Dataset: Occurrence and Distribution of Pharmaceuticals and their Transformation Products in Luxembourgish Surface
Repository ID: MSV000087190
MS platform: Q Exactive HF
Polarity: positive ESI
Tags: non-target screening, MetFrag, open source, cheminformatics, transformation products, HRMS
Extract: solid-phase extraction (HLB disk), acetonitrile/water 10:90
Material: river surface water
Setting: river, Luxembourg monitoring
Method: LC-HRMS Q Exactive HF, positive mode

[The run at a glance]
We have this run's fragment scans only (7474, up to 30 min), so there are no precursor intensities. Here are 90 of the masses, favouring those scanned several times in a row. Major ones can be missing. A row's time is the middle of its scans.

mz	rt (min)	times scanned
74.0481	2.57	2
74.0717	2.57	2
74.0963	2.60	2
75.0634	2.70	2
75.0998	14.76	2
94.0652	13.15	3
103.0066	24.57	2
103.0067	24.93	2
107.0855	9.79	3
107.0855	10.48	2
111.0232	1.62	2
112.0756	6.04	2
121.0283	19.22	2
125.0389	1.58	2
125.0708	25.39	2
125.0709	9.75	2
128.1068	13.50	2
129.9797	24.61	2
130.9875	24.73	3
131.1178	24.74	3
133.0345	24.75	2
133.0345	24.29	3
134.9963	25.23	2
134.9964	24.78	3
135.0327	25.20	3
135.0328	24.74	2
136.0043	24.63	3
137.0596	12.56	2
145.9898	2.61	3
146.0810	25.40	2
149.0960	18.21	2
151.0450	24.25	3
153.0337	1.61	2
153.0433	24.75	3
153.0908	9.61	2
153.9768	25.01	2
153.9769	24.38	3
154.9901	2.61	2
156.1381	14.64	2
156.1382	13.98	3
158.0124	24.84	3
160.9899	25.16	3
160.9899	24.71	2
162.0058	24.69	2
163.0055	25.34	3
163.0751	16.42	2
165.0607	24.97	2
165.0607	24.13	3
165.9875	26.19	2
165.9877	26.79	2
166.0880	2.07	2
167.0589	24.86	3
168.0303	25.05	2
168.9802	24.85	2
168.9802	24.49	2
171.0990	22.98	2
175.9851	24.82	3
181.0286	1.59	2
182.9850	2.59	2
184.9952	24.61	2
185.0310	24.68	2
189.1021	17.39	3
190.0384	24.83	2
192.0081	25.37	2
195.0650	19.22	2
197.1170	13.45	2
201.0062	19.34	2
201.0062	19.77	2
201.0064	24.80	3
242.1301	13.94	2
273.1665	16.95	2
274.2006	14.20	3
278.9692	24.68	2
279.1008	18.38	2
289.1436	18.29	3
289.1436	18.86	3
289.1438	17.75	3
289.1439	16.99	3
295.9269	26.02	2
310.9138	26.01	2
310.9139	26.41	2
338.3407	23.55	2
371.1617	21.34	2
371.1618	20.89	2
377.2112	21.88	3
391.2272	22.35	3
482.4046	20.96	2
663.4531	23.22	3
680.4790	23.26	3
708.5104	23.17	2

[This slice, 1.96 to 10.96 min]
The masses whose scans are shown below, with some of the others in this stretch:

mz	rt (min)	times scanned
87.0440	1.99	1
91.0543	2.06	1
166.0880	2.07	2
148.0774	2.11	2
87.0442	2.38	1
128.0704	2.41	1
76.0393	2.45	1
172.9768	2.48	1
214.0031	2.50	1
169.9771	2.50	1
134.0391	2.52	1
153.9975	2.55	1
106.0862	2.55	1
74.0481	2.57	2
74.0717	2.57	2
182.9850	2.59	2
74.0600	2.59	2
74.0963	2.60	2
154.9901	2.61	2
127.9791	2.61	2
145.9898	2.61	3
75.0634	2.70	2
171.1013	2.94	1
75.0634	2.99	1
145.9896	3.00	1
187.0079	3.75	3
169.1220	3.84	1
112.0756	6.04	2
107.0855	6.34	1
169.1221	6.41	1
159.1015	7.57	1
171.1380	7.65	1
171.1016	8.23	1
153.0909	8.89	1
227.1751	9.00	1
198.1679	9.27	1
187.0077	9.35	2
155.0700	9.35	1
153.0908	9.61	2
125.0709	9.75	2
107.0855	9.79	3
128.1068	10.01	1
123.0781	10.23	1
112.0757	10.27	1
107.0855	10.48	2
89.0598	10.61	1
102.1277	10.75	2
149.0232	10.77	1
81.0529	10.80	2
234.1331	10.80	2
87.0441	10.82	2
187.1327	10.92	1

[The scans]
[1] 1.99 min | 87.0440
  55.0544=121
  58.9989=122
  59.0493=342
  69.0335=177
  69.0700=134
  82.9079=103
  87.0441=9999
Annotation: Ion C4H7O2+, likely [M+H]+ of C4H6O2; structure open.
Candidates for C4H6O2 [M+H]+, with the chance of each: 26% CC(=O)C(C)=O | 5% gamma-Butyrolactone, O=C1CCCO1 | 5% CC(O)=CC=O | 64% other
Peaks: m/z 87.0441 precursor | m/z 69.0335 C4H5O+ (H2O lost) | m/z 59.0493 C3H7O+ (CO lost)

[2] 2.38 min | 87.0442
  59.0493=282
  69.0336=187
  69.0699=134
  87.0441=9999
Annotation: Ion C4H7O2+, likely [M+H]+ of C4H6O2; structure open.
Candidates for C4H6O2 [M+H]+, with the chance of each: 16% gamma-Butyrolactone, O=C1CCCO1 | 7% CC(=O)C(C)=O | 6% Crotonic acid, CC=CC(=O)O | 71% other
Peaks: m/z 87.0441 precursor | m/z 69.0336 C4H5O+ (H2O lost) | m/z 59.0493 C3H7O+ (CO lost)

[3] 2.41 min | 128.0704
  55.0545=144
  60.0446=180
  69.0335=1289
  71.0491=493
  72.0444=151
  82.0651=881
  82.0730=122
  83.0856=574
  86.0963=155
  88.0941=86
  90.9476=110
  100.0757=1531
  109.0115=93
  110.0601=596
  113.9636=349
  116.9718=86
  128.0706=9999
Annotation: The ion is C6H10NO2+.
Peaks: m/z 128.0706 precursor | m/z 110.0601 C6H8NO+ (H2O lost) | m/z 100.0757 C5H10NO+ (CO lost) | m/z 82.0651 C5H8N+ (CH2O2 lost) | m/z 72.0444 C3H6NO+ (C3H4O lost) | m/z 71.0491 C4H7O+ (C2H3NO lost) | m/z 69.0335 C4H5O+ (C2H5NO lost) | m/z 60.0446 C2H6NO+ (C4H4O lost) | m/z 55.0545 C4H7+ (C2H3NO2 lost)

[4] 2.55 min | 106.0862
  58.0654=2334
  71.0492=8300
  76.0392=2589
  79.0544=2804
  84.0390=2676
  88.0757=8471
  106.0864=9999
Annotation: Ion C4H12NO2+, likely [M+H]+ of C4H11NO2; structure open. Class: Organooxygen compounds.
Candidates for C4H11NO2 [M+H]+, with the chance of each: 45% 2-Amino-2-methyl-1,3-propanediol, CC(N)(CO)CO | 3% Threoninol, CC(O)C(N)CO | 52% other
Peaks: m/z 106.0864 precursor | m/z 88.0757 C4H10NO+ (H2O lost) | m/z 76.0392 C2H6NO2+ (C2H6 lost) | m/z 71.0492 C4H7O+ (H2O + NH3 lost) | m/z 58.0654 C3H8N+ (CH4O2 lost)

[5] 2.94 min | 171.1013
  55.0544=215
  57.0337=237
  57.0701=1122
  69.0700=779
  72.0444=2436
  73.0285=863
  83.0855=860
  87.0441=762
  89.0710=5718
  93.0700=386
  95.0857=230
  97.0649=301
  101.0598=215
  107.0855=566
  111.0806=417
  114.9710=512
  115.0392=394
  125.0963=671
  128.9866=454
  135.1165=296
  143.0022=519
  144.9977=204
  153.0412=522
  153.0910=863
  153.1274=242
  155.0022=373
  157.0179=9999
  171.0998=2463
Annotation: Fragments with one fitting formula: 107.0855 C8H11+, 87.0441 C4H7O2+, 83.0855 C6H11+, 73.0285 C3H5O2+, 69.0700 C5H9+, 57.0701 C4H9+. No formula scored well. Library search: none.

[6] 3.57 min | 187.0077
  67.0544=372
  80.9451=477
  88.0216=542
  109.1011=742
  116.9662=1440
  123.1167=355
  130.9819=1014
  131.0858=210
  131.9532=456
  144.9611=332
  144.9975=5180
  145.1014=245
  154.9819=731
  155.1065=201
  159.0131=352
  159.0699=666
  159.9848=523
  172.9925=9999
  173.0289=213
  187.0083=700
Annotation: Losses from the precursor: C2H2O to 144.9975. No formula scored well. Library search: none.

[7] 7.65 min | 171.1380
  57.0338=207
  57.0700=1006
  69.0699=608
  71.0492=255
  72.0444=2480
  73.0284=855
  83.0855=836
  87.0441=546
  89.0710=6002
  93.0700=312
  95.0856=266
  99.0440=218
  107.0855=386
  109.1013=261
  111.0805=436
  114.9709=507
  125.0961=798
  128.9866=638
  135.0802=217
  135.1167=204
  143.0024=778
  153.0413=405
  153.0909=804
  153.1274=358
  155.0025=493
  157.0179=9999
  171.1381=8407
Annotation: Ion C10H19O2+, likely [M+H]+ of C10H18O2; structure open.

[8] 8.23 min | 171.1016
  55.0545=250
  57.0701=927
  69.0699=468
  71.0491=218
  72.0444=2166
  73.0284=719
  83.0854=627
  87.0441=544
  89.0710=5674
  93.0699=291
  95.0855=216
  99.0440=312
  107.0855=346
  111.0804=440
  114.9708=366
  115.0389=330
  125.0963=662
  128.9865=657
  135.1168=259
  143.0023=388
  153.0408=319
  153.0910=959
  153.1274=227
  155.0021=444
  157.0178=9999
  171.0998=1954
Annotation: Fragments with one fitting formula: 87.0441 C4H7O2+, 83.0854 C6H11+, 73.0284 C3H5O2+, 57.0701 C4H9+. No formula scored well. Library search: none.

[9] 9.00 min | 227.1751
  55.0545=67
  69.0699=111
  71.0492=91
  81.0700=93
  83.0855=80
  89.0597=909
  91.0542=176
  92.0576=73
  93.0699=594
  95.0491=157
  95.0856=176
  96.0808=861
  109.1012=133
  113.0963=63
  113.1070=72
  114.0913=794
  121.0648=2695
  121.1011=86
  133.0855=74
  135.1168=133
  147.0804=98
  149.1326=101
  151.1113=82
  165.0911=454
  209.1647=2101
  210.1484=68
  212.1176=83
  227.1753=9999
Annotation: Tentative composition C12H23N2O2+. This scan alone may not settle the call.
Peaks: m/z 227.1753 precursor | m/z 209.1647 C12H21N2O+ (H2O lost) | m/z 135.1168 C10H15+ (C2H8N2O2 lost) | m/z 121.0648 C8H9O+ | m/z 114.0913 C6H12NO+ (C6H11NO lost) | m/z 109.1012 C8H13+ (C4H10N2O2 lost) | m/z 96.0808 C6H10N+ (C6H13NO2 lost) | m/z 95.0856 C7H11+ (C5H12N2O2 lost) | m/z 95.0491 C6H7O+ (C6H16N2O lost) | m/z 93.0699 C7H9+ (C5H14N2O2 lost) | m/z 91.0542 C7H7+ | m/z 69.0699 C5H9+ (C7H14N2O2 lost)

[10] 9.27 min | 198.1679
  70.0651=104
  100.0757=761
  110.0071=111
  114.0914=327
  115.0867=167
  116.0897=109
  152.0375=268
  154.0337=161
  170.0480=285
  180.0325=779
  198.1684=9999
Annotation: No formula scored well. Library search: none.

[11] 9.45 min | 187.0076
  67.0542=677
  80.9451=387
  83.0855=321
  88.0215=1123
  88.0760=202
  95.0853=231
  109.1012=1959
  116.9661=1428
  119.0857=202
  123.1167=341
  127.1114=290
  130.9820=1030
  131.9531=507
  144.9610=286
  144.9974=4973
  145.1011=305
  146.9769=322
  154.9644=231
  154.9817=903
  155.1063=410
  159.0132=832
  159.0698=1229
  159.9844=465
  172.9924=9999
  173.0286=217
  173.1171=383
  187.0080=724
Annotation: Losses from the precursor: C2H2O to 144.9974. Fragments with one fitting formula: 67.0542 C5H7+. No formula scored well. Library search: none.

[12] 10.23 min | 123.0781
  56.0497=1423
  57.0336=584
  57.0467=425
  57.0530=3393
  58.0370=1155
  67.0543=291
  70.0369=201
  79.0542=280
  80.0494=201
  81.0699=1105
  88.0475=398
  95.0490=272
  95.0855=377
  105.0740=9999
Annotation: Fragments with one fitting formula: 81.0699 C6H9+, 57.0336 C3H5O+, 56.0497 C3H6N+. No formula scored well. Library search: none.

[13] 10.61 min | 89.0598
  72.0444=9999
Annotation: Tentative composition C4H9O2+. May be an in-source fragment. Much of the strong signal is not assigned to this ion.

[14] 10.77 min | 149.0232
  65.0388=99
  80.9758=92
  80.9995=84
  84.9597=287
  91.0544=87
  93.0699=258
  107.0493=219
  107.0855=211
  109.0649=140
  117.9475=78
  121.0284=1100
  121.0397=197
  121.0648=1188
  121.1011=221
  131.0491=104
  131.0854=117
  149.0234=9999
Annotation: The ion is C8H5O3+. This scan alone may not settle the call.

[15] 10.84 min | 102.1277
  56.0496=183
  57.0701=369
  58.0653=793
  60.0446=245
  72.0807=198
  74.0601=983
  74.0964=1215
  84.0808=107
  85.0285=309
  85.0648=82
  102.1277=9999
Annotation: The ion is C6H16N+. Class: Organonitrogen compounds. May be an in-source fragment.
Peaks: m/z 102.1277 precursor | m/z 74.0964 C4H12N+ (C2H4 lost) | m/z 72.0807 C4H10N+ (C2H6 lost) | m/z 58.0653 C3H8N+ (C3H8 lost) | m/z 57.0701 C4H9+ (C2H7N lost)

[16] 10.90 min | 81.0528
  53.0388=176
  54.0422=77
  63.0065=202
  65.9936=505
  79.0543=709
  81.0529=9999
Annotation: Tentative composition C5H6N+. The selected precursor is its M+1 isotope peak.

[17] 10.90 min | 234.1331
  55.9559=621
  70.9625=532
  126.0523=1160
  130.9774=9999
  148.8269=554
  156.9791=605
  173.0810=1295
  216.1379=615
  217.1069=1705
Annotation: Tentative composition C10H20NO5+. Another ion of the same compound would help confirm this.

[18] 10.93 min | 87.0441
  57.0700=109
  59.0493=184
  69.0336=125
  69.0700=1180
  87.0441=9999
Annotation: Tentative composition C4H7O2+. May be an in-source fragment.

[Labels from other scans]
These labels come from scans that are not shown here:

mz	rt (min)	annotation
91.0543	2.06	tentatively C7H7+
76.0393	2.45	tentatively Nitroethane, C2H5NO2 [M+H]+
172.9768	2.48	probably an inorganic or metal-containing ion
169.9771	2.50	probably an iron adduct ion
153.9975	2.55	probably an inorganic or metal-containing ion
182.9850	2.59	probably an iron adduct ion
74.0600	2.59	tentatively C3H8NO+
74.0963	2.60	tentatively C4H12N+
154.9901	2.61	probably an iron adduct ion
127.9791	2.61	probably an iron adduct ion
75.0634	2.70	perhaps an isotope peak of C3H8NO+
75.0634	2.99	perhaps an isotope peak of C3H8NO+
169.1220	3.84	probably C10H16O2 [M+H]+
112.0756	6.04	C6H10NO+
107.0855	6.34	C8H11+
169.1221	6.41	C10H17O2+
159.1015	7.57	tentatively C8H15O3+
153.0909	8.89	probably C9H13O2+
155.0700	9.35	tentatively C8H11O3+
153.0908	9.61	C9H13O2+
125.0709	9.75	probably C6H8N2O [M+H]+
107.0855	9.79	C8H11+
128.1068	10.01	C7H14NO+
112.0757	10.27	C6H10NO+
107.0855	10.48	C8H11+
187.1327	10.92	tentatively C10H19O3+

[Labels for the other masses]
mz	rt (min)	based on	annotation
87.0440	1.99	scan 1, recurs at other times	probably C4H6O2 [M+H]+ (perhaps background, or a peak's tail)
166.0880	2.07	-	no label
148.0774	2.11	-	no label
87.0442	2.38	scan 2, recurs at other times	probably C4H6O2 [M+H]+ (perhaps background, or a peak's tail)
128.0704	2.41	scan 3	C6H10NO2+
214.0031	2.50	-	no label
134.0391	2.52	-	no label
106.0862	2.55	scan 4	probably C4H11NO2 [M+H]+
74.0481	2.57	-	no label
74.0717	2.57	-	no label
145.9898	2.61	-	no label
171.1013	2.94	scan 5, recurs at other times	no label (perhaps background, or a peak's tail)
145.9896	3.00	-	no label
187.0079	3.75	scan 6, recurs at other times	no label (perhaps background, or a peak's tail)
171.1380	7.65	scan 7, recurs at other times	probably C10H18O2 [M+H]+ (perhaps background, or a peak's tail)
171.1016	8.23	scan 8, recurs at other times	no label (perhaps background, or a peak's tail)
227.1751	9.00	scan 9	tentatively C12H23N2O2+
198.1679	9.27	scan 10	no label
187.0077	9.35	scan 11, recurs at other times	no label (perhaps background, or a peak's tail)
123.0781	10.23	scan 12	no label
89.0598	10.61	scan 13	tentatively C4H9O2+ (the spectrum may be mixed)
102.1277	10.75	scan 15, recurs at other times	C6H16N+ (perhaps background, or a peak's tail)
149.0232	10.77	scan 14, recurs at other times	probably C8H5O3+ (perhaps background, or a peak's tail)
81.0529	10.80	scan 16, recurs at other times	perhaps an isotope peak of C5H6N+ (perhaps background, or a peak's tail)
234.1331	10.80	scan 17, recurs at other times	tentatively C10H20NO5+ (perhaps background, or a peak's tail)
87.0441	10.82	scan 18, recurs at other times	tentatively C4H7O2+ (perhaps background, or a peak's tail)